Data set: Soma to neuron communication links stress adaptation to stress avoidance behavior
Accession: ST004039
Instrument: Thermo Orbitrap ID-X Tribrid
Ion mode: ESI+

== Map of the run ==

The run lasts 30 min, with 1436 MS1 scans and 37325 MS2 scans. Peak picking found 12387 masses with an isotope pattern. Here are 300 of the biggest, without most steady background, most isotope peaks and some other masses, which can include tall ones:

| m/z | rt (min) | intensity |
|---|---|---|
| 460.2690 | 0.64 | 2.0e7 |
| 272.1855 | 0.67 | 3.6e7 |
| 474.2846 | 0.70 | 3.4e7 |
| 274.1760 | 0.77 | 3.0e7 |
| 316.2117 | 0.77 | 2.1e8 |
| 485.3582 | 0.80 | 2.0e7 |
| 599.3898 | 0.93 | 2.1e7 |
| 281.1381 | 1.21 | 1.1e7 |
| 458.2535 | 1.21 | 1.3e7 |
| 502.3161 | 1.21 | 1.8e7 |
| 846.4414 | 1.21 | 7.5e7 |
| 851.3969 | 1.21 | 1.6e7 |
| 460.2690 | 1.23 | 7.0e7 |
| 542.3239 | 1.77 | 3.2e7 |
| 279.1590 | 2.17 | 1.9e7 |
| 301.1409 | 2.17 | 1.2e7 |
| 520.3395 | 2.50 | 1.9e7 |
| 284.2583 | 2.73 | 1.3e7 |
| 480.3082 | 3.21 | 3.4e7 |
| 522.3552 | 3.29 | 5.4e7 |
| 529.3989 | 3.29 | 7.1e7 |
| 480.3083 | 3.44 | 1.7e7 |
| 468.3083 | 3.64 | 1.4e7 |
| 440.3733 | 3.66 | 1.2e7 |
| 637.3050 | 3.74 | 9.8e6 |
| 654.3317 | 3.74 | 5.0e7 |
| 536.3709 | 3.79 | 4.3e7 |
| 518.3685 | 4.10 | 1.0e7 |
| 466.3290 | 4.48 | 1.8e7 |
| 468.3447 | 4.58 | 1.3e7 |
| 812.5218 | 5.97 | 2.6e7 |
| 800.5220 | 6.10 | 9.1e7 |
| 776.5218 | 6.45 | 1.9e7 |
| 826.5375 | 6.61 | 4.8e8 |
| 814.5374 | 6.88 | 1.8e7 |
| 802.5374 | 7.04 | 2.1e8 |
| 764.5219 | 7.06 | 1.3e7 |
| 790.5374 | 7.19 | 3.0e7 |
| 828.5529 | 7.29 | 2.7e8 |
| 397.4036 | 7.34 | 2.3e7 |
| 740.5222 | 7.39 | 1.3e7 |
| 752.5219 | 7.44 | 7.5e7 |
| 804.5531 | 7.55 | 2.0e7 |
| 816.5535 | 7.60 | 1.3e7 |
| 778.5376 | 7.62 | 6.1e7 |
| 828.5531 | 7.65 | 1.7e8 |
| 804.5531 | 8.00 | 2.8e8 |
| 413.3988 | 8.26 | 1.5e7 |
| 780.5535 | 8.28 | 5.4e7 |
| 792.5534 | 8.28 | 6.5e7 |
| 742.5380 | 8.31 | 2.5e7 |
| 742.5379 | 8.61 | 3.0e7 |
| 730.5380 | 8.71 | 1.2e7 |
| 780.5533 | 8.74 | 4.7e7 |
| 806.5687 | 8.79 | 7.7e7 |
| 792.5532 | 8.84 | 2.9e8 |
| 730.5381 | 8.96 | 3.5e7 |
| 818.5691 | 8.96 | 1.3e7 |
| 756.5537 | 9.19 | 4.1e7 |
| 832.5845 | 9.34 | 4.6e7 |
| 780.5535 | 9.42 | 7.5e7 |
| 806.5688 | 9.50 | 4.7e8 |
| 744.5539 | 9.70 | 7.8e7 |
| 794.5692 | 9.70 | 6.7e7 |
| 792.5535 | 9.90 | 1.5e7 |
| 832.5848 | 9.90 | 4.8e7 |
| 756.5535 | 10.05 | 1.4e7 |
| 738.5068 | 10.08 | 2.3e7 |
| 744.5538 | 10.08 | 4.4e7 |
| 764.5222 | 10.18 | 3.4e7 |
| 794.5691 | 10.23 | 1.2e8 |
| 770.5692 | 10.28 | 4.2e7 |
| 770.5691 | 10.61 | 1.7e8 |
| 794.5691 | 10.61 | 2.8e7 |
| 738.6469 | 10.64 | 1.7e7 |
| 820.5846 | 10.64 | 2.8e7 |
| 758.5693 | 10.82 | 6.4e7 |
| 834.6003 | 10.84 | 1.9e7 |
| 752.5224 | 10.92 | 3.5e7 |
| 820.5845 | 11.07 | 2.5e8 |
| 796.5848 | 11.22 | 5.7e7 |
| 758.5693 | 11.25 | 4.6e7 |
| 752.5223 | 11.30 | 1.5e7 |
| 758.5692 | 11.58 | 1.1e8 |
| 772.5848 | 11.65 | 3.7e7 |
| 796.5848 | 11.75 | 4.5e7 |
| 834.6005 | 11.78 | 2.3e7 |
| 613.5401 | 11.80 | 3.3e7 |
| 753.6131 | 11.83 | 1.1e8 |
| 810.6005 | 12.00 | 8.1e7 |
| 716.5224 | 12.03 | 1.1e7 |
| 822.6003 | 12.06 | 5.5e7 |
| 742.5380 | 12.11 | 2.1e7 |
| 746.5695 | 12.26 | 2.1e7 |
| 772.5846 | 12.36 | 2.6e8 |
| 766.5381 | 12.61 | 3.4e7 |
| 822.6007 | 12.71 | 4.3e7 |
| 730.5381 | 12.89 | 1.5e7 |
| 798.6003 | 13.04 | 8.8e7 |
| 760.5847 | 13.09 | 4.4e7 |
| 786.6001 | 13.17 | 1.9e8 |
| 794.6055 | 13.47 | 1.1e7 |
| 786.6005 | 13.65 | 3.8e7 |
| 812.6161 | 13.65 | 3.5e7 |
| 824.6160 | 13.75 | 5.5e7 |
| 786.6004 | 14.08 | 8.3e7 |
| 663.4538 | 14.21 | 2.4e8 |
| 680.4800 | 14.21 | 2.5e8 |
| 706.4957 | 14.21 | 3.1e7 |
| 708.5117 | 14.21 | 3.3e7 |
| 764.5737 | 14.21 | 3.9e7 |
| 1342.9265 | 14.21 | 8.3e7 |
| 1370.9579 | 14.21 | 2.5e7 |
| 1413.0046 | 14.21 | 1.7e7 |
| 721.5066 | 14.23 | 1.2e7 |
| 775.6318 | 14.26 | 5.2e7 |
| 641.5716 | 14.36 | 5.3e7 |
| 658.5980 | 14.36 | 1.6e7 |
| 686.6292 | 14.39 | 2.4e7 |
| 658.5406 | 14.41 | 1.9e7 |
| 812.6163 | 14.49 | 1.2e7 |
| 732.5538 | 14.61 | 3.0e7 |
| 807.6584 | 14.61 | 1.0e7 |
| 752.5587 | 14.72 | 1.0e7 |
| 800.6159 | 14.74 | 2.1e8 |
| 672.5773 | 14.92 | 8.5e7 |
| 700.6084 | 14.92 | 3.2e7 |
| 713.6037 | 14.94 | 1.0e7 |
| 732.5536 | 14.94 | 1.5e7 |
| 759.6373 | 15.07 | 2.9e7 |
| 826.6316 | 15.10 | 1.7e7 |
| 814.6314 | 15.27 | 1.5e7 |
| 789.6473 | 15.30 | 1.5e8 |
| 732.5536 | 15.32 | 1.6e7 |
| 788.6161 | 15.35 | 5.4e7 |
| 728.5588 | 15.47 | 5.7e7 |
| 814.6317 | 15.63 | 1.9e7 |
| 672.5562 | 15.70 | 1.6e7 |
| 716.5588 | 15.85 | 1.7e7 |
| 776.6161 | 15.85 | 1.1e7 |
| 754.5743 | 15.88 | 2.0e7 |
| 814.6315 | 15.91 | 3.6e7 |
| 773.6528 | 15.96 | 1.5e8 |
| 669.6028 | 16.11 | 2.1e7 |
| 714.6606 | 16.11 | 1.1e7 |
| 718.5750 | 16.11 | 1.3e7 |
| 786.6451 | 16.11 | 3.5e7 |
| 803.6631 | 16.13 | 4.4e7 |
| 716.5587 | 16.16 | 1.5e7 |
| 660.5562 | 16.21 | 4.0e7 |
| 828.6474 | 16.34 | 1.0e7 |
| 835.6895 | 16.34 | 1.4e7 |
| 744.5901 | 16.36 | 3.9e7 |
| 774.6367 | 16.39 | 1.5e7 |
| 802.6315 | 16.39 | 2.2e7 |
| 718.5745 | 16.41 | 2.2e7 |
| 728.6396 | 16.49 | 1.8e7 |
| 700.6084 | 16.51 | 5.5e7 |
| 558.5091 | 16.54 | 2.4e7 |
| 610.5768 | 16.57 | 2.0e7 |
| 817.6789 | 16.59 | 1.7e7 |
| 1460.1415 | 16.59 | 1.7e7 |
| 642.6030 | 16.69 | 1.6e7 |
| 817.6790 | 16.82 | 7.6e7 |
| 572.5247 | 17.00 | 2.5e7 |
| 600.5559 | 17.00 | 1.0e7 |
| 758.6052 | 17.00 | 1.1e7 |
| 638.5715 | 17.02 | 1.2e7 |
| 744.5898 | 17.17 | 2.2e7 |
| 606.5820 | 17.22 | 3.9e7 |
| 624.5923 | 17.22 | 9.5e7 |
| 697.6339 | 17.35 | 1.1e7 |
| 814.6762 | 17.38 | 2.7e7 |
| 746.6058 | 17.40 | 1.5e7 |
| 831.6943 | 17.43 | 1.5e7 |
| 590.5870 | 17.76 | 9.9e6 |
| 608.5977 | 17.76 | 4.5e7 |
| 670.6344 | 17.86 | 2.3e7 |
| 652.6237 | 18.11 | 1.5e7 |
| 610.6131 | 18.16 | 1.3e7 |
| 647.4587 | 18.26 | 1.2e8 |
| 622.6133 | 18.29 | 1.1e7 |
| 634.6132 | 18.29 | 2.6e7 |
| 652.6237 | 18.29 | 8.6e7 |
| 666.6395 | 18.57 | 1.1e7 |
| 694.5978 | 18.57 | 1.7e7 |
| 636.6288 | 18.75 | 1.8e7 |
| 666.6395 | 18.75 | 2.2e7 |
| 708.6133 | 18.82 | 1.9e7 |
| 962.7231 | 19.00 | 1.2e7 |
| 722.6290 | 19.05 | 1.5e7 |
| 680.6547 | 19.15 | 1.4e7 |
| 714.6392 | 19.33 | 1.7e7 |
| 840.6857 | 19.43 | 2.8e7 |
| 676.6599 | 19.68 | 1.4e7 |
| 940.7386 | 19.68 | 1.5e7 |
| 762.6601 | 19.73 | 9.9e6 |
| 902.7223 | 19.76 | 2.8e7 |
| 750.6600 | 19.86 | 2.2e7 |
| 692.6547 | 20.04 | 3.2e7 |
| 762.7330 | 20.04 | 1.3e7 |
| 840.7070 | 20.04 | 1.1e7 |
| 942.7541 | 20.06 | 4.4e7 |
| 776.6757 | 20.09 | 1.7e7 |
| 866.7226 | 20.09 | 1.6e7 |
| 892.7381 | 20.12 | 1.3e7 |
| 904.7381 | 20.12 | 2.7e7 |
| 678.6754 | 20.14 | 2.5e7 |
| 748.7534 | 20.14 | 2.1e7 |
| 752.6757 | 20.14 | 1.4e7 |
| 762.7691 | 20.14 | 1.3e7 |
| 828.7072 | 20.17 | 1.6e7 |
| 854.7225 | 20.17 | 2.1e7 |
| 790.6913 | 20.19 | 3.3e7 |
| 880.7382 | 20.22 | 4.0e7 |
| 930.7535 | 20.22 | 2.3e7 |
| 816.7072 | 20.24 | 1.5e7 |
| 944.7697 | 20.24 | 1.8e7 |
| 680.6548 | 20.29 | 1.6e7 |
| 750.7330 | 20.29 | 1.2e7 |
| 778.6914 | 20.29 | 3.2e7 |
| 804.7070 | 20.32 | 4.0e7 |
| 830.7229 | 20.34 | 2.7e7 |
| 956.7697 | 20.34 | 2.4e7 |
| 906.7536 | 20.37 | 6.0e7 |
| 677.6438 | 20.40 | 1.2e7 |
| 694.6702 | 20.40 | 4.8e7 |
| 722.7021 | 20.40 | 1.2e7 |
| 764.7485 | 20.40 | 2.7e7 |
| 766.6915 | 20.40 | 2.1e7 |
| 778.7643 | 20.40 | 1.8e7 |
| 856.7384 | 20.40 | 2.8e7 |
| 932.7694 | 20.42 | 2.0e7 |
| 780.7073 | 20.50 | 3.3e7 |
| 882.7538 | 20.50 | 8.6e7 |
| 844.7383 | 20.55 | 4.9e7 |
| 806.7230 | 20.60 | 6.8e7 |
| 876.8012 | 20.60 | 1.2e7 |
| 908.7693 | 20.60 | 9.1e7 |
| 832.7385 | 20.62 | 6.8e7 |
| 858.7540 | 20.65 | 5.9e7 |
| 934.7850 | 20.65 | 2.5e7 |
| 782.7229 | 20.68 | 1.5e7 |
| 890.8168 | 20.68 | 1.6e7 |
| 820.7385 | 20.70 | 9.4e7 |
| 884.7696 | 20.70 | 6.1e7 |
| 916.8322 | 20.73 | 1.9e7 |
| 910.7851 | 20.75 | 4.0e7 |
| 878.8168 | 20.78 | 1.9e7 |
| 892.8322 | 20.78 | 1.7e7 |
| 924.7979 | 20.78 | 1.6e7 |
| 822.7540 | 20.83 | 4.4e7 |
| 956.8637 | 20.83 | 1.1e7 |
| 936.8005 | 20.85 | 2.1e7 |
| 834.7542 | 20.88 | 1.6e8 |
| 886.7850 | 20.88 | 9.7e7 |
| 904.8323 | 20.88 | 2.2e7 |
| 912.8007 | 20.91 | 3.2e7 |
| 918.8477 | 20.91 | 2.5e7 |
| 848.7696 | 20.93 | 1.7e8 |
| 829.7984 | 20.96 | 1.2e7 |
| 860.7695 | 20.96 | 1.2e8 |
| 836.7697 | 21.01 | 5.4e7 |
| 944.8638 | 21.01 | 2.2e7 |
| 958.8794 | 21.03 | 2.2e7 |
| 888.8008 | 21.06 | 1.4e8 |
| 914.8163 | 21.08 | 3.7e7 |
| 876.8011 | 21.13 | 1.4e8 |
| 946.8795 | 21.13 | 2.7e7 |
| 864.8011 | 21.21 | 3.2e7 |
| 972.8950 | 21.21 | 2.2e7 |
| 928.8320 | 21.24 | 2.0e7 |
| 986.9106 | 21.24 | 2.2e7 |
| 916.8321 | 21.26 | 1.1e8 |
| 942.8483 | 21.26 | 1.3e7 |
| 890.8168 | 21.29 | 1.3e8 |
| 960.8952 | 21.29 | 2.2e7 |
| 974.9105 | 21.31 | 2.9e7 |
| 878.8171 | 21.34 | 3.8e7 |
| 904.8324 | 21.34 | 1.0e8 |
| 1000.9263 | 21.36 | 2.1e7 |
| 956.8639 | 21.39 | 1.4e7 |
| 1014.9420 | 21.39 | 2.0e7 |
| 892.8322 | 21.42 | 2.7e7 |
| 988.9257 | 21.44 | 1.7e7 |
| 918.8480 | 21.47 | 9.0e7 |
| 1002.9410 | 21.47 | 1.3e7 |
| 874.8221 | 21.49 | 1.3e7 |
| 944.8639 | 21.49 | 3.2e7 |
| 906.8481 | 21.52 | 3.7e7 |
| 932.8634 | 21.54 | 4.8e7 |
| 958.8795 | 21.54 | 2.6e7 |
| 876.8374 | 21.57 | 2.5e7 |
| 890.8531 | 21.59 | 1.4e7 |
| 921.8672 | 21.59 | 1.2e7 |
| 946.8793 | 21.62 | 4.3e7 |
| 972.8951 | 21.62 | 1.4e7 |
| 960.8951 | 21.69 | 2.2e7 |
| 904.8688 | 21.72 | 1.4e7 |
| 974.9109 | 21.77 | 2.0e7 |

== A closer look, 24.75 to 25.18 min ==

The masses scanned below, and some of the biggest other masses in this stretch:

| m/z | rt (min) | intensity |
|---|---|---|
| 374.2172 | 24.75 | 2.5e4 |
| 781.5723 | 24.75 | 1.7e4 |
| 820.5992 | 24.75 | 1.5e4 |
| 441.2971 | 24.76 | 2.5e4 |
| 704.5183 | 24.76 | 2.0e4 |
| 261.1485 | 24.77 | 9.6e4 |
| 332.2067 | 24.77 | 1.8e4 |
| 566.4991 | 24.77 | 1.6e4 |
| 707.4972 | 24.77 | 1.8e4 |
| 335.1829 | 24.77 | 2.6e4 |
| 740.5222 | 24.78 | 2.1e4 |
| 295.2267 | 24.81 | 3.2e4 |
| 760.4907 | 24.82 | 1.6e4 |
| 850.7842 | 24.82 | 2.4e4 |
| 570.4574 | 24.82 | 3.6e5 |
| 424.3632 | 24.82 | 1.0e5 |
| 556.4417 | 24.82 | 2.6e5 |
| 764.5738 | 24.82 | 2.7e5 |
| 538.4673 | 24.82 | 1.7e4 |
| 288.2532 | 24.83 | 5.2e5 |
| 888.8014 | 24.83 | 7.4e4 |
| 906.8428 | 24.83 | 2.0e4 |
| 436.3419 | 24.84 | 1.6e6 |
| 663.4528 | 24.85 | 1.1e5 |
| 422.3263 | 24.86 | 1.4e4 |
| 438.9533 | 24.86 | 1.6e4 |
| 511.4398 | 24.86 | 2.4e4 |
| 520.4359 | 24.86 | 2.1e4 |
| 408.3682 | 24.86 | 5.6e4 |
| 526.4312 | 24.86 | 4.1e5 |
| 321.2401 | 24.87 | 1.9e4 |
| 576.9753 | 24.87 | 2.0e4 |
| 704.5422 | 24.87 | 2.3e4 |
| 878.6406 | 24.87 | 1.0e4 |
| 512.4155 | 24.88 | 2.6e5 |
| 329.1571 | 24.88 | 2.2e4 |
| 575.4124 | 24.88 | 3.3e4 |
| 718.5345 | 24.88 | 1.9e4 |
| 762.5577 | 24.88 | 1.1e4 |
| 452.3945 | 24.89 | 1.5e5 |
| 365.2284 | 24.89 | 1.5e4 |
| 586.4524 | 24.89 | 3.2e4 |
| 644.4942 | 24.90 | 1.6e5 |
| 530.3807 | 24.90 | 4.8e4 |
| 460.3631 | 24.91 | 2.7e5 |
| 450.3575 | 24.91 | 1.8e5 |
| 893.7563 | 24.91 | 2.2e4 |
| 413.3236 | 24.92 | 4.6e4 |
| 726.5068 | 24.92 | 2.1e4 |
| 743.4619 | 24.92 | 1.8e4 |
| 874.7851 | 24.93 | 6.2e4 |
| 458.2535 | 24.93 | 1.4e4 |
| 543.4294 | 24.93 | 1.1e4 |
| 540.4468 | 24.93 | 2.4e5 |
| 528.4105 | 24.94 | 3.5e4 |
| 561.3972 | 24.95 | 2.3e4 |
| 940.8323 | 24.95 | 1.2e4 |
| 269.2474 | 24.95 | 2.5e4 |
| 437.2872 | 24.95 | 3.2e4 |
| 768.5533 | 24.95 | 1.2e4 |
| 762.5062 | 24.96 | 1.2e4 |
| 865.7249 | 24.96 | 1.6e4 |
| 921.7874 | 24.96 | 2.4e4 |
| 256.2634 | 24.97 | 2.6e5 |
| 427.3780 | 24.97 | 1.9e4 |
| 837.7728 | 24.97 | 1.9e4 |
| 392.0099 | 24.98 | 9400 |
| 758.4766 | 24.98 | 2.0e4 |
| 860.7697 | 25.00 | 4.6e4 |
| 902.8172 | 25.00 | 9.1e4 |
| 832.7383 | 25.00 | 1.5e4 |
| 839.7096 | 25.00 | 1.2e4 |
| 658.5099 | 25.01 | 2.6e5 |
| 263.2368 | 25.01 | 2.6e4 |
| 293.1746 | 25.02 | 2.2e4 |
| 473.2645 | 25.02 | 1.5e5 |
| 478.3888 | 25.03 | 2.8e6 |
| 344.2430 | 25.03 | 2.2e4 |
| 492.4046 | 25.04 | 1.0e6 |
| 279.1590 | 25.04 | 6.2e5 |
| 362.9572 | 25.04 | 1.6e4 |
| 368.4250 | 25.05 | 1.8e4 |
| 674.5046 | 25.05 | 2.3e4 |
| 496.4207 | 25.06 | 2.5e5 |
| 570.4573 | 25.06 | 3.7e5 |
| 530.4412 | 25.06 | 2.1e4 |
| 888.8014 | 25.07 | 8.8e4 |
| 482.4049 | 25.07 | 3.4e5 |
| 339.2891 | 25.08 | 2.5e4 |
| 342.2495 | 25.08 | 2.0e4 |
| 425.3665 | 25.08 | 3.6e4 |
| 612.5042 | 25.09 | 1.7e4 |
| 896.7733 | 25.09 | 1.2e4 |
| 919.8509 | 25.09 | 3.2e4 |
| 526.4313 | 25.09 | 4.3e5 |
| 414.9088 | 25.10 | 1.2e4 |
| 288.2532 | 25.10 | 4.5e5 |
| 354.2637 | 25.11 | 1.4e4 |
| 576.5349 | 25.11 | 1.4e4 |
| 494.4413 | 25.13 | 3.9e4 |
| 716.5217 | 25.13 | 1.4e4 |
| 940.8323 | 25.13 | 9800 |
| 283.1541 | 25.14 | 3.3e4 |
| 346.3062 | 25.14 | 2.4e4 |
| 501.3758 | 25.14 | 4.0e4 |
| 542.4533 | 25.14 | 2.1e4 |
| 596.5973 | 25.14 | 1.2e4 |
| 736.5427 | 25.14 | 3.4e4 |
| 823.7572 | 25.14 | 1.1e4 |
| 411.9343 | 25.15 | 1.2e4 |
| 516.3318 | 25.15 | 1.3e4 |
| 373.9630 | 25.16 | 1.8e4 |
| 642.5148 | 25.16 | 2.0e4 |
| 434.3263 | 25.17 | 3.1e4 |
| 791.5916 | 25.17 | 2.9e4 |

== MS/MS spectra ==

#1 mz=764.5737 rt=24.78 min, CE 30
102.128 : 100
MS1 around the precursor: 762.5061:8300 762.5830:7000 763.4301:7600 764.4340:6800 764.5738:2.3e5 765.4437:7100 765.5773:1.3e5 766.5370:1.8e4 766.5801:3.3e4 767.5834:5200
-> Best ion formula, uncertain: C37H82NO14+. This ion alone may not settle the call. (p = 0.53).
Peak formulas, by exact mass: m/z 102.128 C6H16N+

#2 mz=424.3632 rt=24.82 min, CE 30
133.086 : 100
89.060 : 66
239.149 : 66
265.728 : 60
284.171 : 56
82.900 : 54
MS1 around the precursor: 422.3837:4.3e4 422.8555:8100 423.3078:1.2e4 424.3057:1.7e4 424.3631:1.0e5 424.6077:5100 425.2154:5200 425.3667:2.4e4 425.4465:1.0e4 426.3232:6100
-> [M+NH4]+ of C22H46O6; probably Laureth-5, CCCCCCCCCCCCOCCOCCOCCOCCOCCO or a near isomer. (p = 0.70).
Peak formulas, by exact mass: m/z 239.149 C10H23O6+ (C12H27N lost)

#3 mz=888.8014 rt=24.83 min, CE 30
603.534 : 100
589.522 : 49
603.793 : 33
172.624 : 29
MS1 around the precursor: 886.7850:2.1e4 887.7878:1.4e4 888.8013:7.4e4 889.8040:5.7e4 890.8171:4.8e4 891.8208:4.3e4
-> C56H106NO6+; most likely C56H102O6 as [M+NH4]+. No structure assigned.

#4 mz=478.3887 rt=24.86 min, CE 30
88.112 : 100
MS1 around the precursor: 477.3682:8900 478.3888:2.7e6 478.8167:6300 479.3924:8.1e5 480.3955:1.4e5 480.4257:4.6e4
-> The ion is C29H52NO4+. (p = 0.92). Likely class: Steroids and steroid derivatives. A better scan would help confirm this.
Peak formulas, by exact mass: m/z 88.112 C5H14N+

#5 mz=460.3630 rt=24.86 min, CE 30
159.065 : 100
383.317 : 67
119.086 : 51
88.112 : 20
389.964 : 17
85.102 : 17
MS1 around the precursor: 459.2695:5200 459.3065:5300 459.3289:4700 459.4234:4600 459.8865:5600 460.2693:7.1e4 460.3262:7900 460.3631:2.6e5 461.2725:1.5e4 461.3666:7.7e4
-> The ion is C25H50NO6+. (p = 0.96).
Peak formulas, by exact mass: m/z 159.065 C7H11O4+; m/z 119.086 C9H11+; m/z 85.102 C6H13+

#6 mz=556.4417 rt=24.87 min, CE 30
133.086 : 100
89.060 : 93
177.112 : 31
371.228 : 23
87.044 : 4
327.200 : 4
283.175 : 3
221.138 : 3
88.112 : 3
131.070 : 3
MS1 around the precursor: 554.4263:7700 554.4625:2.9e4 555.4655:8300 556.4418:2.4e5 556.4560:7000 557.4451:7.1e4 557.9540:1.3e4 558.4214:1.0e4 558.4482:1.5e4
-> Tentatively Octaethylene glycol monododecyl ether, CCCCCCCCCCCCOCCOCCOCCOCCOCCOCCOCCOCCO or a related isomer (C28H58O9, [M+NH4]+). (p = 0.70). Likely class: Organooxygen compounds.
Peak formulas, by exact mass: m/z 371.228 C16H35O9+ (C12H27N lost); m/z 177.112 C8H17O4+; m/z 133.086 C6H13O3+; m/z 89.060 C4H9O2+

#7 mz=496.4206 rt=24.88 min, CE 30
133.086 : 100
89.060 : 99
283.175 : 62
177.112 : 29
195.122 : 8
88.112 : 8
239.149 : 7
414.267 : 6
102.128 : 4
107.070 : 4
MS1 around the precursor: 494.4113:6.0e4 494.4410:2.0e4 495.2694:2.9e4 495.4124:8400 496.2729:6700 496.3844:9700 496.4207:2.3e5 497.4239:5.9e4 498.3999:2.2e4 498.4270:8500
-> C26H58NO7+; most likely C26H54O7 as [M+NH4]+. No structure assigned. (p = 0.91). Likely class: Organooxygen compounds.
Peak formulas, by exact mass: m/z 283.175 C12H27O7+; m/z 239.149 C10H23O6+; m/z 195.122 C8H19O5+

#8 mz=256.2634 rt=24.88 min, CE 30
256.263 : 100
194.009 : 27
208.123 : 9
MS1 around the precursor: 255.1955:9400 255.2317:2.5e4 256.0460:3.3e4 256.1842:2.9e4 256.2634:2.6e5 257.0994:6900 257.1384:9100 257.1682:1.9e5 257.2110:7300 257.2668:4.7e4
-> Best ion formula, uncertain: C16H34NO+. Possibly formed in the source.

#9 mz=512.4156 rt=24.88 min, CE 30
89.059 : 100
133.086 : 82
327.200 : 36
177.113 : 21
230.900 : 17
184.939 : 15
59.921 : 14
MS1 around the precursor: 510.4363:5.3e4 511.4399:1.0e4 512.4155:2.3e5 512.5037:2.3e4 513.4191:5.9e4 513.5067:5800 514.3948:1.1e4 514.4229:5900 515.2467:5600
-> C26H58NO8+; most likely C26H54O8 as [M+NH4]+. No structure assigned. (p = 0.95). Likely class: Organooxygen compounds.
Peak formulas, by exact mass: m/z 327.200 C14H31O8+ (C12H27N lost); m/z 177.113 C8H17O4+; m/z 133.086 C6H13O3+; m/z 89.059 C4H9O2+

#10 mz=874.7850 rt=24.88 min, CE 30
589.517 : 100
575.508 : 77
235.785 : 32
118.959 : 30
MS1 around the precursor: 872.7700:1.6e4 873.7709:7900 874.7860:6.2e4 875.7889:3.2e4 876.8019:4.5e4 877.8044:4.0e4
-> Best ion formula, uncertain: C55H104NO6+.

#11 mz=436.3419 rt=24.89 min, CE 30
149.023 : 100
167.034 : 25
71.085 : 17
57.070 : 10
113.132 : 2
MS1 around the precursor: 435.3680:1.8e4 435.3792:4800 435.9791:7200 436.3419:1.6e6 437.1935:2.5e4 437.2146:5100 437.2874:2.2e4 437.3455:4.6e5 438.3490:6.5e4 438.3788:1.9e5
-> C26H46NO4+; most likely C26H42O4 as [M+NH4]+. No structure assigned. (p = 0.93). Likely class: Benzene and substituted derivatives.
Peak formulas, by exact mass: m/z 167.034 C8H7O4+; m/z 149.023 C8H5O3+; m/z 71.085 C5H11+; m/z 57.070 C4H9+
Ranked candidates for C26H42O4 [M+NH4]+: 11% Dinonyl phthalate, CCCCCCCCCOC(=O)c1ccccc1C(=O)OCCCCCCCCC; 5% Octyl decyl phthalate, CCCCCCCCCCOC(=O)c1ccccc1C(=O)OCCCCCCCC; 4% 1-O-heptyl 2-O-undecyl benzene-1,2-dicarboxylate, CCCCCCCCCCCOC(=O)c1ccccc1C(=O)OCCCCCCC; 3% bis(2-ethylheptyl) benzene-1,2-dicarboxylate, CCCCCC(CC)COC(=O)c1ccccc1C(=O)OCC(CC)CCCCC; 77% none of these

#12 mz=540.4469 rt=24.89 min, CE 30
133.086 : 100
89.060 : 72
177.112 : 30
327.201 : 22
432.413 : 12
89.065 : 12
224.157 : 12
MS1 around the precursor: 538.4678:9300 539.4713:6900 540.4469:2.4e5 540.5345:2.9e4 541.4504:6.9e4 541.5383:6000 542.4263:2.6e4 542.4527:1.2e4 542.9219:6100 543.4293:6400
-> Tentatively CCCCCCCCCCCCCCOCCOCCOCCOCCOCCOCCOCCO or a related isomer (C28H58O8, [M+NH4]+). (p = 0.59). Likely class: Organooxygen compounds.
Peak formulas, by exact mass: m/z 327.201 C14H31O8+

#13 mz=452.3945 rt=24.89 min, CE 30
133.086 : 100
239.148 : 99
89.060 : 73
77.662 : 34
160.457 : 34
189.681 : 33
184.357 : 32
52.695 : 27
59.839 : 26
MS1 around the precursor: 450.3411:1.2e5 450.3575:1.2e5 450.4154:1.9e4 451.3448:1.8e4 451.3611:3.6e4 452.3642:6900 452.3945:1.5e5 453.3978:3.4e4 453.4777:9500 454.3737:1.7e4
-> [M+NH4]+ of C24H50O6; probably CCCCCCCCCCCCCCOCCOCCOCCOCCOCCO or a near isomer. (p = 0.74). Likely class: Organooxygen compounds.
Peak formulas, by exact mass: m/z 239.148 C10H23O6+

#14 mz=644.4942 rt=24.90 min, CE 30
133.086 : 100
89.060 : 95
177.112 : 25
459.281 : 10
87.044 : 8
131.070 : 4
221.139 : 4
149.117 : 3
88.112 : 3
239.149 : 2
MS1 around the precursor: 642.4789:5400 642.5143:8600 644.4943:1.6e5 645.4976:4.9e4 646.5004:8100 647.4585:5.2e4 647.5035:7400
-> C32H70NO11+; most likely C32H66O11 as [M+NH4]+. No structure assigned. (p = 0.90). Likely class: Organooxygen compounds.
Peak formulas, by exact mass: m/z 177.112 C8H17O4+; m/z 133.086 C6H13O3+; m/z 131.070 C6H11O3+; m/z 89.060 C4H9O2+; m/z 87.044 C4H7O2+
Ranked candidates for C32H66O11 [M+NH4]+: 37% CCCCCCCCCCCCOCCOCCOCCOCCOCCOCCOCCOCCOCCOCCO; 6% CC(C)CC(C)CC(CC(C)C)OCCOCCOCCOCCOCCOCCOCCOCCOCCOCCO; 4% CCCCCCCCCCC(C)OCCOCCOCCOCCOCCOCCOCCOCCOCCOCCO (in silico); 53% none of these

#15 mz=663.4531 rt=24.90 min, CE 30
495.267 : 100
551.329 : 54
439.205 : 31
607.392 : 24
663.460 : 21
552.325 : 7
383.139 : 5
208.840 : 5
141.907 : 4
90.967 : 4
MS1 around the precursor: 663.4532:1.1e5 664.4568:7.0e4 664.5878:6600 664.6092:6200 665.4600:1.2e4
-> The ion is C42H64O4P+.

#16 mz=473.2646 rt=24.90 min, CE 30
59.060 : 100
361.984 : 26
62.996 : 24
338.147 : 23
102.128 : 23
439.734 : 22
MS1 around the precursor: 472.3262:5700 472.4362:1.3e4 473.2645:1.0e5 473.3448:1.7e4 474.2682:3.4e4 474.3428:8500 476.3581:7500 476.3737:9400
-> Ranked ion formulas (unconfirmed): C26H37N2O6+ 0.40. Small ions: 102.128 C6H16N+, 59.060 C2H7N2+.

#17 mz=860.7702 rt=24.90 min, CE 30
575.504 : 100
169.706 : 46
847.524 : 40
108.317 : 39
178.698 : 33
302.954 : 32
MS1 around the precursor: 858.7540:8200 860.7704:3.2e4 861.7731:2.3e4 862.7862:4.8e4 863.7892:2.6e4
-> The ion is C54H102NO6+. Some main peaks are unassigned, so the spectrum may be mixed.

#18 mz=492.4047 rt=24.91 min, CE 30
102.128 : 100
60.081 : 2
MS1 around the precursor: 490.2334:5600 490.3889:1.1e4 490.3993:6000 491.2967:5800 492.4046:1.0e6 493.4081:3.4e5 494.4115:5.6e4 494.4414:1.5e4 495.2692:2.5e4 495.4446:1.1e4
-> Best ion formula, uncertain: C30H54NO4+. (p = 0.72).
Peak formulas, by exact mass: m/z 102.128 C6H16N+

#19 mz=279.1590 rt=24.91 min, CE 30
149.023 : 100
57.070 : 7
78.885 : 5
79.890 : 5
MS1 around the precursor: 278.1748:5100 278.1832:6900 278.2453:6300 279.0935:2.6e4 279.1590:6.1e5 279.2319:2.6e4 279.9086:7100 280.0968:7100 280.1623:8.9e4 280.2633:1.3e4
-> C16H23O4+; most likely C16H22O4 as [M+H]+. No structure assigned. (p = 0.73). Likely class: Benzene and substituted derivatives.
Peak formulas, by exact mass: m/z 149.023 C8H5O3+ (C8H18O lost); m/z 57.070 C4H9+
Ranked candidates for C16H22O4 [M+H]+: 26% Dibutyl phthalate, CCCCOC(=O)c1ccccc1C(=O)OCCCC; 15% Diisobutyl phthalate, CC(C)COC(=O)c1ccccc1C(=O)OCC(C)C; 3% Octyl hydrogen phthalate, CCCCCCCCOC(=O)c1ccccc1C(=O)O; 56% none of these

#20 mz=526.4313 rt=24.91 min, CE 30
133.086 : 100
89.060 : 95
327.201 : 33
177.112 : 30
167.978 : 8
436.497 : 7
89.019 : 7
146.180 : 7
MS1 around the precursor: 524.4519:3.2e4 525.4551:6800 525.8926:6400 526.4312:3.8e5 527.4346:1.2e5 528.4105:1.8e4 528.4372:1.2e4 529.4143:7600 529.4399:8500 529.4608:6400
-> C27H60NO8+; most likely C27H56O8 as [M+NH4]+. No structure assigned. (p = 0.97). Likely class: Organooxygen compounds.
Peak formulas, by exact mass: m/z 327.201 C14H31O8+ (C13H29N lost)
Ranked candidates for C27H56O8 [M+NH4]+: 19% CCCCCCCCCCCCCOCCOCCOCCOCCOCCOCCOCCO; 10% CCCCCCCCCCCC(C)OCCOCCOCCOCCOCCOCCOCCO (in silico); 71% none of these

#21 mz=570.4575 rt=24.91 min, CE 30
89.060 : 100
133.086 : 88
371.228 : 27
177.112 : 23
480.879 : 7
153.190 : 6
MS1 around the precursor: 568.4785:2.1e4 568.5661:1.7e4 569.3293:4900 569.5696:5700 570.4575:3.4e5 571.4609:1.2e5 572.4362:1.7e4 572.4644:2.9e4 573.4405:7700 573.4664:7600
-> C29H64NO9+; most likely C29H60O9 as [M+NH4]+. No structure assigned. (p = 0.95). Likely class: Organooxygen compounds.
Peak formulas, by exact mass: m/z 371.228 C16H35O9+ (C13H29N lost); m/z 177.112 C8H17O4+; m/z 133.086 C6H13O3+; m/z 89.060 C4H9O2+
Ranked candidates for C29H60O9 [M+NH4]+: 26% CCCCCCCCCCCC(C)OCCOCCOCCOCCOCCOCCOCCOCCO; 14% CCCCCCCCCCCCCOCCOCCOCCOCCOCCOCCOCCOCCO; 4% CCCCCCCCCCC(CC)OCCOCCOCCOCCOCCOCCOCCOCCO (in silico); 3% CCCCCCC(CCCCCC)OCCOCCOCCOCCOCCOCCOCCOCCO (in silico); 53% none of these

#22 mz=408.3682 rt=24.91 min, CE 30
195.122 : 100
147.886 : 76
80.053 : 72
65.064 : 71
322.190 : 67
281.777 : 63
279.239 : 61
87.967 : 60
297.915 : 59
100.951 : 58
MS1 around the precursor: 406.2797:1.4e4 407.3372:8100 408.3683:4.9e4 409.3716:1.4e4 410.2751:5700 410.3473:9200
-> Best ion formula, uncertain: C22H50NO5+. A better scan would help confirm this. Some main peaks are unassigned, so the spectrum may be mixed.

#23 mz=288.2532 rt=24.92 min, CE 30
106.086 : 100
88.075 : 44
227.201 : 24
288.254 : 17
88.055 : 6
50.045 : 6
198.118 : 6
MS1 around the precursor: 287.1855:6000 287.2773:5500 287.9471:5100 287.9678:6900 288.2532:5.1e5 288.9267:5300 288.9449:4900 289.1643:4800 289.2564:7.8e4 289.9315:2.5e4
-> [M+H]+ of C16H33NO3: Lauryl diethanolamide, CCCCCCCCCCCC(=O)N(CCO)CCO, or an isomer much like it. (p = 0.99). Likely class: Fatty Acyls.
Peak formulas, by exact mass: m/z 288.254 C16H34NO3+ (precursor); m/z 227.201 C14H27O2+ (C2H7NO lost); m/z 106.086 C4H12NO2+ (C12H22O lost); m/z 88.075 C4H10NO+
Ranked candidates for C16H33NO3 [M+H]+: 16% Lauryl diethanolamide, CCCCCCCCCCCC(=O)N(CCO)CCO; 84% none of these

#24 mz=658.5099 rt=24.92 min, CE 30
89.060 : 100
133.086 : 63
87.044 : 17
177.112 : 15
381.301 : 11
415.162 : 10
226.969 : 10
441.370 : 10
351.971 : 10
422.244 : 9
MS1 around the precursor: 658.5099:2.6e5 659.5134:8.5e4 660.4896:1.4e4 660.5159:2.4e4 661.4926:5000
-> C33H72NO11+; most likely C33H68O11 as [M+NH4]+. No structure assigned. (p = 0.78). Likely class: Organooxygen compounds. A better scan would help confirm this.
Peak formulas, by exact mass: m/z 177.112 C8H17O4+; m/z 133.086 C6H13O3+; m/z 89.060 C4H9O2+; m/z 87.044 C4H7O2+
Ranked candidates for C33H68O11 [M+NH4]+: 18% C13-Alcohol-10-ethoxylate, CCCCCCCCCCCCCOCCOCCOCCOCCOCCOCCOCCOCCOCCOCCO; 82% none of these

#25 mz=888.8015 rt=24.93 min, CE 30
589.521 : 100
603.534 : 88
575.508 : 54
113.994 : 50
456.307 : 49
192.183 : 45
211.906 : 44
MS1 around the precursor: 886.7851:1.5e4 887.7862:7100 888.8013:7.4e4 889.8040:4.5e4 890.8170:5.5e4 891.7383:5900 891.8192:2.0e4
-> Lipid: TG 53:3 (C56H102O6, [M+NH4]+). Sum composition; the individual chains are not resolved.
Peak formulas, by exact mass: m/z 603.534 C39H71O4+; m/z 113.994 C4H2O4+•

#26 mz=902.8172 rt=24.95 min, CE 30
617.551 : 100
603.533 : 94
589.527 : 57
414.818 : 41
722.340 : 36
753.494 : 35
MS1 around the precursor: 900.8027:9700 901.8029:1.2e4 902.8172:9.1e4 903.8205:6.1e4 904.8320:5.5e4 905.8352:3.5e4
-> The ion is C57H108NO6+. (p = 0.98). Likely class: Glycerolipids.
Peak formulas, by exact mass: m/z 617.551 C40H73O4+; m/z 603.533 C39H71O4+

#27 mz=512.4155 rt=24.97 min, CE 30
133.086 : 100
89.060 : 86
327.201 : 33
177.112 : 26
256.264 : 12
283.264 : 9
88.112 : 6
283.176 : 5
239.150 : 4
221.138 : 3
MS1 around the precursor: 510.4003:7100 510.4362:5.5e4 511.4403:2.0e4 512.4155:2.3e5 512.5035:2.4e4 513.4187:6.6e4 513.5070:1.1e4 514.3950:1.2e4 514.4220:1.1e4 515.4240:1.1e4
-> C26H58NO8+; most likely C26H54O8 as [M+NH4]+. No structure assigned. (p = 0.94). Likely class: Organooxygen compounds.
Peak formulas, by exact mass: m/z 327.201 C14H31O8+ (C12H27N lost); m/z 256.264 C16H34NO+; m/z 177.112 C8H17O4+; m/z 133.086 C6H13O3+; m/z 89.060 C4H9O2+

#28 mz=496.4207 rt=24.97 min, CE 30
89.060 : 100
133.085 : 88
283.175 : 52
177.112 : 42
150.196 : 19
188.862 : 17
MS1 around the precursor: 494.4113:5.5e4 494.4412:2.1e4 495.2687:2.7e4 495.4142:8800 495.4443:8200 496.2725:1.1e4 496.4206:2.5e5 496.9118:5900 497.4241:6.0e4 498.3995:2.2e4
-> C26H58NO7+; most likely C26H54O7 as [M+NH4]+. No structure assigned. (p = 0.90). Likely class: Organooxygen compounds.
Peak formulas, by exact mass: m/z 283.175 C12H27O7+

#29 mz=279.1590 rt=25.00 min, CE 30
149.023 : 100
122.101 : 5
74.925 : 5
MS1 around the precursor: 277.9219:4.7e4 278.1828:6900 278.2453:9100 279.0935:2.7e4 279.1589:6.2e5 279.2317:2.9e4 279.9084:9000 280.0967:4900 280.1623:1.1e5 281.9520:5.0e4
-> The ion is C16H23O4+. (p = 1.00). Likely class: Benzene and substituted derivatives.
Peak formulas, by exact mass: m/z 149.023 C8H5O3+ (C8H18O lost)
Ranked candidates for C16H22O4 [M+H]+: 26% Dibutyl phthalate, CCCCOC(=O)c1ccccc1C(=O)OCCCC; 6% Diisobutyl phthalate, CC(C)COC(=O)c1ccccc1C(=O)OCC(C)C; 5% Octyl hydrogen phthalate, CCCCCCCCOC(=O)c1ccccc1C(=O)O; 63% none of these

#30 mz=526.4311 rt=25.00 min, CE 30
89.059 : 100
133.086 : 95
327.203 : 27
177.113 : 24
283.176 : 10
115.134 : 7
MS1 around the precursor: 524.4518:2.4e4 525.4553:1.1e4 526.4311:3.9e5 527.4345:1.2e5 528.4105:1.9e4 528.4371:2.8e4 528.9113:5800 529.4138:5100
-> C27H60NO8+; most likely C27H56O8 as [M+NH4]+. No structure assigned. (p = 0.99). Likely class: Organooxygen compounds.
Ranked candidates for C27H56O8 [M+NH4]+: 19% CCCCCCCCCCCCCOCCOCCOCCOCCOCCOCCOCCO; 10% CCCCCCCCCCCC(C)OCCOCCOCCOCCOCCOCCOCCO (in silico); 71% none of these

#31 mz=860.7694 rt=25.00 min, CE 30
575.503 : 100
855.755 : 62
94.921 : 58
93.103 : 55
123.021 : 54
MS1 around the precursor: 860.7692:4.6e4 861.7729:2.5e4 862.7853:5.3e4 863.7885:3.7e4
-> Level 3: TG 51:3 | C54H98O6 | [M+NH4]+. Only the total of carbons and double bonds is known.
Peak formulas, by exact mass: m/z 575.503 C37H67O4+

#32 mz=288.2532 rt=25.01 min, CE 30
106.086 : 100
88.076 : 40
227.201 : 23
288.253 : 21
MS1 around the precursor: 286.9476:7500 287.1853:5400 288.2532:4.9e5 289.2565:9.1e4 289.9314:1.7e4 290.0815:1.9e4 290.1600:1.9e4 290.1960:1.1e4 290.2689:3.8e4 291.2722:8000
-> [M+H]+ of C16H33NO3: Lauryl diethanolamide, CCCCCCCCCCCC(=O)N(CCO)CCO, or an isomer much like it. (p = 0.99). Likely class: Fatty Acyls.
Peak formulas, by exact mass: m/z 288.253 C16H34NO3+ (precursor); m/z 227.201 C14H27O2+ (C2H7NO lost); m/z 106.086 C4H12NO2+ (C12H22O lost); m/z 88.076 C4H10NO+
Ranked candidates for C16H33NO3 [M+H]+: 16% Lauryl diethanolamide, CCCCCCCCCCCC(=O)N(CCO)CCO; 84% none of these

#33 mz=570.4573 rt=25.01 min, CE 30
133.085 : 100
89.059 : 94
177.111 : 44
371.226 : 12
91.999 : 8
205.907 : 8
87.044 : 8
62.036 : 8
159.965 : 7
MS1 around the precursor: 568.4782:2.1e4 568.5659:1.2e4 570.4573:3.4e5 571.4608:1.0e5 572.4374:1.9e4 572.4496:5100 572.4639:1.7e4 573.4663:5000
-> C29H64NO9+; most likely C29H60O9 as [M+NH4]+. No structure assigned. (p = 0.94). Likely class: Organooxygen compounds.
Peak formulas, by exact mass: m/z 371.226 C16H35O9+ (C13H29N lost); m/z 177.111 C8H17O4+; m/z 133.085 C6H13O3+; m/z 89.059 C4H9O2+; m/z 87.044 C4H7O2+
Ranked candidates for C29H60O9 [M+NH4]+: 26% CCCCCCCCCCCC(C)OCCOCCOCCOCCOCCOCCOCCOCCO; 14% CCCCCCCCCCCCCOCCOCCOCCOCCOCCOCCOCCOCCO; 4% CCCCCCCCCCC(CC)OCCOCCOCCOCCOCCOCCOCCOCCO (in silico); 3% CCCCCCC(CCCCCC)OCCOCCOCCOCCOCCOCCOCCOCCO (in silico); 53% none of these

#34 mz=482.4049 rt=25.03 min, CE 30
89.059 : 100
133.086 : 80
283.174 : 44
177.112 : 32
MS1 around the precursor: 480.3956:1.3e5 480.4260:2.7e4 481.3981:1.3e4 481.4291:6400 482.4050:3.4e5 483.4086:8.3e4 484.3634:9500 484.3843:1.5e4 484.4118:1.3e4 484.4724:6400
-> C25H56NO7+; most likely C25H52O7 as [M+NH4]+. No structure assigned. (p = 0.93). Likely class: Organooxygen compounds.
Peak formulas, by exact mass: m/z 283.174 C12H27O7+ (C13H29N lost)
Ranked candidates for C25H52O7 [M+NH4]+: 28% CCCCCCCCCCCCCOCCOCCOCCOCCOCCOCCO; 6% CCCCCCCCCCCC(C)OCCOCCOCCOCCOCCOCCO (in silico); 66% none of these

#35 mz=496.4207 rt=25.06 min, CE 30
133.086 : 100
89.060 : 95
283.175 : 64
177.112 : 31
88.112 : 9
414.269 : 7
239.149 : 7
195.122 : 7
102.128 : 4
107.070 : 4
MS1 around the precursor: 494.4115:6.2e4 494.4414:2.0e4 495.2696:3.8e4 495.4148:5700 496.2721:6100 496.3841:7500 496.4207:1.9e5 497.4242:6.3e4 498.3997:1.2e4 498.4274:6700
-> C26H58NO7+; most likely C26H54O7 as [M+NH4]+. No structure assigned. (p = 0.91). Likely class: Organooxygen compounds.
Peak formulas, by exact mass: m/z 283.175 C12H27O7+; m/z 239.149 C10H23O6+; m/z 195.122 C8H19O5+

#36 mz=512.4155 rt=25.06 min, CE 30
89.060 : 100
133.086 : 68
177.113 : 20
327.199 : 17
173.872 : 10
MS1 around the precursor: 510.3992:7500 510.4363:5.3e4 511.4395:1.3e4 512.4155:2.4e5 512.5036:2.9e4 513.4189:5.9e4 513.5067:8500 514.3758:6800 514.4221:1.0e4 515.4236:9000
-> C26H58NO8+; most likely C26H54O8 as [M+NH4]+. No structure assigned. (p = 0.96). Likely class: Organooxygen compounds.
Peak formulas, by exact mass: m/z 177.113 C8H17O4+; m/z 133.086 C6H13O3+; m/z 89.060 C4H9O2+

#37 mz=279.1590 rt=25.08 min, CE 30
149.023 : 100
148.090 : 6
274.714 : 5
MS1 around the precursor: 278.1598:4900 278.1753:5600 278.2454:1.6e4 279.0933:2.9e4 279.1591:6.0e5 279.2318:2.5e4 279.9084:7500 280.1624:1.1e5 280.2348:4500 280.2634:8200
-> The ion is C16H23O4+. (p = 1.00). Likely class: Benzene and substituted derivatives.
Peak formulas, by exact mass: m/z 149.023 C8H5O3+ (C8H18O lost)
Ranked candidates for C16H22O4 [M+H]+: 26% Dibutyl phthalate, CCCCOC(=O)c1ccccc1C(=O)OCCCC; 5% Diisobutyl phthalate, CC(C)COC(=O)c1ccccc1C(=O)OCC(C)C; 4% Octyl hydrogen phthalate, CCCCCCCCOC(=O)c1ccccc1C(=O)O; 65% none of these

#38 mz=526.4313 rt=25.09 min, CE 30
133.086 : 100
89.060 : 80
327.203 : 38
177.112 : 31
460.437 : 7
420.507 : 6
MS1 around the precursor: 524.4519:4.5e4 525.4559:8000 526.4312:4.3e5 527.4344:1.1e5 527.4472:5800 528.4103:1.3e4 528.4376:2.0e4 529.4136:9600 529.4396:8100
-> C27H60NO8+; most likely C27H56O8 as [M+NH4]+. No structure assigned. (p = 0.98). Likely class: Organooxygen compounds.
Ranked candidates for C27H56O8 [M+NH4]+: 19% CCCCCCCCCCCCCOCCOCCOCCOCCOCCOCCOCCO; 10% CCCCCCCCCCCC(C)OCCOCCOCCOCCOCCOCCOCCO (in silico); 71% none of these

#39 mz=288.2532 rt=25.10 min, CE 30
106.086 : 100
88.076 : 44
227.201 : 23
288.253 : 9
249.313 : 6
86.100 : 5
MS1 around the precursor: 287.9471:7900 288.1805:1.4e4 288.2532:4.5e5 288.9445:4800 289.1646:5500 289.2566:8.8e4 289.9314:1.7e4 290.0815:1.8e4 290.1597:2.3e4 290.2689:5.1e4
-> [M+H]+ of C16H33NO3: Lauryl diethanolamide, CCCCCCCCCCCC(=O)N(CCO)CCO, or an isomer much like it. (p = 0.99). Likely class: Fatty Acyls.
Peak formulas, by exact mass: m/z 288.253 C16H34NO3+ (precursor); m/z 227.201 C14H27O2+ (C2H7NO lost); m/z 106.086 C4H12NO2+ (C12H22O lost); m/z 88.076 C4H10NO+
Ranked candidates for C16H33NO3 [M+H]+: 16% Lauryl diethanolamide, CCCCCCCCCCCC(=O)N(CCO)CCO; 84% none of these

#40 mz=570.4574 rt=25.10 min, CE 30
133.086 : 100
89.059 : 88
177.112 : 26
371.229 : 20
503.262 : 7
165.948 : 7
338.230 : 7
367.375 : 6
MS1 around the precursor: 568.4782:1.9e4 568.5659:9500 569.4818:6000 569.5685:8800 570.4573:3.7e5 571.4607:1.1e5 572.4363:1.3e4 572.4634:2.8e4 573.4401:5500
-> C29H64NO9+; most likely C29H60O9 as [M+NH4]+. No structure assigned. (p = 0.94). Likely class: Organooxygen compounds.
Peak formulas, by exact mass: m/z 177.112 C8H17O4+; m/z 133.086 C6H13O3+; m/z 89.059 C4H9O2+
Ranked candidates for C29H60O9 [M+NH4]+: 26% CCCCCCCCCCCC(C)OCCOCCOCCOCCOCCOCCOCCOCCO; 14% CCCCCCCCCCCCCOCCOCCOCCOCCOCCOCCOCCOCCO; 4% CCCCCCCCCCC(CC)OCCOCCOCCOCCOCCOCCOCCOCCO (in silico); 3% CCCCCCC(CCCCCC)OCCOCCOCCOCCOCCOCCOCCOCCO (in silico); 53% none of these

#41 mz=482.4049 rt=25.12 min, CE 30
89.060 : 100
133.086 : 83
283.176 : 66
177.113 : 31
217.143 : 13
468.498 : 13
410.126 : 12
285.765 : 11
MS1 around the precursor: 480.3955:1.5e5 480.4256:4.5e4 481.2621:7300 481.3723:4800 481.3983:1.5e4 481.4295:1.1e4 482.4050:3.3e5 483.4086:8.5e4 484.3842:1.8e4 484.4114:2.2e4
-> C25H56NO7+; most likely C25H52O7 as [M+NH4]+. No structure assigned. (p = 0.92). Likely class: Organooxygen compounds.
Peak formulas, by exact mass: m/z 283.176 C12H27O7+ (C13H29N lost); m/z 217.143 C11H21O4+
Ranked candidates for C25H52O7 [M+NH4]+: 28% CCCCCCCCCCCCCOCCOCCOCCOCCOCCOCCO; 6% CCCCCCCCCCCC(C)OCCOCCOCCOCCOCCOCCO (in silico); 66% none of these

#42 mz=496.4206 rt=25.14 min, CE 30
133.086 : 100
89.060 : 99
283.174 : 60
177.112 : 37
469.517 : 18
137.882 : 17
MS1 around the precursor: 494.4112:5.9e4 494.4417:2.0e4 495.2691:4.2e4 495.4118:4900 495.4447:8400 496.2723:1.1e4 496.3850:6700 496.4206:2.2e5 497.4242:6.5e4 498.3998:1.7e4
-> C26H58NO7+; most likely C26H54O7 as [M+NH4]+. No structure assigned. (p = 0.90). Likely class: Organooxygen compounds.
Peak formulas, by exact mass: m/z 283.174 C12H27O7+

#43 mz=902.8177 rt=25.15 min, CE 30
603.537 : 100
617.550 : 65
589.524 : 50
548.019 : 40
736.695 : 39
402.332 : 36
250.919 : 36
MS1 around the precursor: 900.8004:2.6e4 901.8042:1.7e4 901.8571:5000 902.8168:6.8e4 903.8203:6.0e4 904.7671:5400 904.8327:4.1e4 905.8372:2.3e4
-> Lipid: TG 54:3 (C57H104O6, [M+NH4]+).
Peak formulas, by exact mass: m/z 617.550 C40H73O4+

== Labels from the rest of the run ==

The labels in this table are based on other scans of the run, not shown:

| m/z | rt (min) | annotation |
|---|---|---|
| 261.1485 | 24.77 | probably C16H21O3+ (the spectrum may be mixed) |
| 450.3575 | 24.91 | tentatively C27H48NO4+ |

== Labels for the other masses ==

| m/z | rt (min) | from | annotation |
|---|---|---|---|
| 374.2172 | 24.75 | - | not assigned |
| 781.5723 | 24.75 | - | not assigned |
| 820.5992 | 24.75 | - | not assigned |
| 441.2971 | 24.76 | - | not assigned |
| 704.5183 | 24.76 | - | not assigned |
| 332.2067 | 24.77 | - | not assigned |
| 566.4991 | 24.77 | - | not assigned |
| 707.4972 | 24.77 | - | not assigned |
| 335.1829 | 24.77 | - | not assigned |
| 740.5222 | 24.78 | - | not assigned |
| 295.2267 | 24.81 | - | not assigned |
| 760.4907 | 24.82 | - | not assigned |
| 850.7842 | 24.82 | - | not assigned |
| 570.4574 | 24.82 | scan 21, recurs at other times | probably C29H60O9 [M+NH4]+ (perhaps background, or a peak's tail) |
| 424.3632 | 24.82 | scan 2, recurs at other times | likely Laureth-5 or an isomer, C22H46O6 [M+NH4]+, usually a lab contaminant (perhaps background, or a peak's tail) |
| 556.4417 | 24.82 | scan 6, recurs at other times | tentatively Octaethylene glycol monododecyl ether or an isomer, C28H58O9 [M+NH4]+, usually a lab contaminant (perhaps background, or a peak's tail) |
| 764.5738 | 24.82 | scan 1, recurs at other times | tentatively C37H82NO14+ (perhaps background, or a peak's tail) |
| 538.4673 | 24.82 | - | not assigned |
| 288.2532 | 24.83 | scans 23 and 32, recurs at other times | Lauryl diethanolamide or an isomer, C16H33NO3 [M+H]+, usually a lab contaminant (perhaps background, or a peak's tail) |
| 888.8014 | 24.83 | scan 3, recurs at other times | probably C56H102O6 [M+NH4]+ (perhaps background, or a peak's tail) |
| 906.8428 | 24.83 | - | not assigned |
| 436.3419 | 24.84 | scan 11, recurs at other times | probably C26H42O4 [M+NH4]+ (perhaps background, or a peak's tail) |
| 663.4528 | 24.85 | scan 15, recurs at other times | probably C42H64O4P+ (perhaps background, or a peak's tail) |
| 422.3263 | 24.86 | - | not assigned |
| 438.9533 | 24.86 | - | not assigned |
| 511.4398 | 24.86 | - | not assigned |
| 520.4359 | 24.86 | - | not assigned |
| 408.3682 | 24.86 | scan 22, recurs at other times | tentatively C22H50NO5+ (the spectrum may be mixed) (perhaps background, or a peak's tail) |
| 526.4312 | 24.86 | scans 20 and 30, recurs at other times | probably C27H56O8 [M+NH4]+ (perhaps background, or a peak's tail) |
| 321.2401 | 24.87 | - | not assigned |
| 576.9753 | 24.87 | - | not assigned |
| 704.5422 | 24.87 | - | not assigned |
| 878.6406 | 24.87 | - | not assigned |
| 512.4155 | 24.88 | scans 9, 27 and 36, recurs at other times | probably C26H54O8 [M+NH4]+ (perhaps background, or a peak's tail) |
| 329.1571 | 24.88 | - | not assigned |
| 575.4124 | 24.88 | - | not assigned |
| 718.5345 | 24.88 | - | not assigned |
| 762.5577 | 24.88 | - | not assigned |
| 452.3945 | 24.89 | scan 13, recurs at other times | likely CCCCCCCCCCCCCCOCCOCCOCCOCCOCCO or an isomer, C24H50O6 [M+NH4]+, usually a lab contaminant (perhaps background, or a peak's tail) |
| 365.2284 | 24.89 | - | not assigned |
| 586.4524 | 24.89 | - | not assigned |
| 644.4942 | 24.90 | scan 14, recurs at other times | probably C32H66O11 [M+NH4]+ (perhaps background, or a peak's tail) |
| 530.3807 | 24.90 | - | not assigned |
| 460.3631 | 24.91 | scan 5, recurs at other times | C25H50NO6+ (perhaps background, or a peak's tail) |
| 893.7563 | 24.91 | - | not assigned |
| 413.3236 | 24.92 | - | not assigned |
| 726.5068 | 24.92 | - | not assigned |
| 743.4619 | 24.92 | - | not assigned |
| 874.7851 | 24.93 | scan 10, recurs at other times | tentatively C55H104NO6+ (perhaps background, or a peak's tail) |
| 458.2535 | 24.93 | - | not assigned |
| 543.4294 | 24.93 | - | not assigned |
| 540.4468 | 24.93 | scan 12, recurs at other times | tentatively CCCCCCCCCCCCCCOCCOCCOCCOCCOCCOCCOCCO or an isomer, C28H58O8 [M+NH4]+, usually a lab contaminant (perhaps background, or a peak's tail) |
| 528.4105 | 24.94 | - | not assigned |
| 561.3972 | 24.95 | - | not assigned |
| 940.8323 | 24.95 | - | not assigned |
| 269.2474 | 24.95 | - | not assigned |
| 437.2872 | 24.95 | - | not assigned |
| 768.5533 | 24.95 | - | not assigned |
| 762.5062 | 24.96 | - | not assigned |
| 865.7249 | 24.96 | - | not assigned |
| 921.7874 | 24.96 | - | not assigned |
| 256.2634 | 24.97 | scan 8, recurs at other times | tentatively C16H34NO+ (perhaps background, or a peak's tail) |
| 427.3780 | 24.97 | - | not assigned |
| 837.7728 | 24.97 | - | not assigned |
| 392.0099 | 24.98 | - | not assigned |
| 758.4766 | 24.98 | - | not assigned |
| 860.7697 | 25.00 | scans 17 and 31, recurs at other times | TG 51:3, C54H98O6 [M+NH4]+ (perhaps background, or a peak's tail) |
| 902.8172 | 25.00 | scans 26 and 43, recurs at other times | TG 54:3, C57H104O6 [M+NH4]+ (perhaps background, or a peak's tail) |
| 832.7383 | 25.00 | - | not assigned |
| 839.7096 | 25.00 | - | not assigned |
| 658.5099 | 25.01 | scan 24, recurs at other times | probably C33H68O11 [M+NH4]+ (perhaps background, or a peak's tail) |
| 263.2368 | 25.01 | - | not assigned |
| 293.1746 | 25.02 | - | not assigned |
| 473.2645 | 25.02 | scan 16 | not assigned |
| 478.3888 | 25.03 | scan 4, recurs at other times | probably C29H52NO4+ (perhaps background, or a peak's tail) |
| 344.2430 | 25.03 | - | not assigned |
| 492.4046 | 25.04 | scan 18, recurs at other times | tentatively C30H54NO4+ (perhaps background, or a peak's tail) |
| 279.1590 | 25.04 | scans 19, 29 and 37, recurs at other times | probably C16H22O4 [M+H]+ (perhaps background, or a peak's tail) |
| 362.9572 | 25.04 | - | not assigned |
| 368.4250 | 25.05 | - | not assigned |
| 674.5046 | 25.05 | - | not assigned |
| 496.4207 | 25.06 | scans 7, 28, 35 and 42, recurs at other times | probably C26H54O7 [M+NH4]+ (perhaps background, or a peak's tail) |
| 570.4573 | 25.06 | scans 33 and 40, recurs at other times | probably C29H60O9 [M+NH4]+ (perhaps background, or a peak's tail) |
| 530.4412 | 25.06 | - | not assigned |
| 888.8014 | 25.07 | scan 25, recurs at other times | TG 53:3, C56H102O6 [M+NH4]+ (perhaps background, or a peak's tail) |
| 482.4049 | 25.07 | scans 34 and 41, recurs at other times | probably C25H52O7 [M+NH4]+ (perhaps background, or a peak's tail) |
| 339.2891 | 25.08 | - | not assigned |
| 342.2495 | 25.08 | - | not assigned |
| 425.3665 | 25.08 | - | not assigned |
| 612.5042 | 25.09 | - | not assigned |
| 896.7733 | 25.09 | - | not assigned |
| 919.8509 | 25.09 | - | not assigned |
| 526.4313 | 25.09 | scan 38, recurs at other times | probably C27H56O8 [M+NH4]+ (perhaps background, or a peak's tail) |
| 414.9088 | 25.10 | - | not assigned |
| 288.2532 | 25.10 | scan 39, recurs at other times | Lauryl diethanolamide or an isomer, C16H33NO3 [M+H]+, usually a lab contaminant (perhaps background, or a peak's tail) |
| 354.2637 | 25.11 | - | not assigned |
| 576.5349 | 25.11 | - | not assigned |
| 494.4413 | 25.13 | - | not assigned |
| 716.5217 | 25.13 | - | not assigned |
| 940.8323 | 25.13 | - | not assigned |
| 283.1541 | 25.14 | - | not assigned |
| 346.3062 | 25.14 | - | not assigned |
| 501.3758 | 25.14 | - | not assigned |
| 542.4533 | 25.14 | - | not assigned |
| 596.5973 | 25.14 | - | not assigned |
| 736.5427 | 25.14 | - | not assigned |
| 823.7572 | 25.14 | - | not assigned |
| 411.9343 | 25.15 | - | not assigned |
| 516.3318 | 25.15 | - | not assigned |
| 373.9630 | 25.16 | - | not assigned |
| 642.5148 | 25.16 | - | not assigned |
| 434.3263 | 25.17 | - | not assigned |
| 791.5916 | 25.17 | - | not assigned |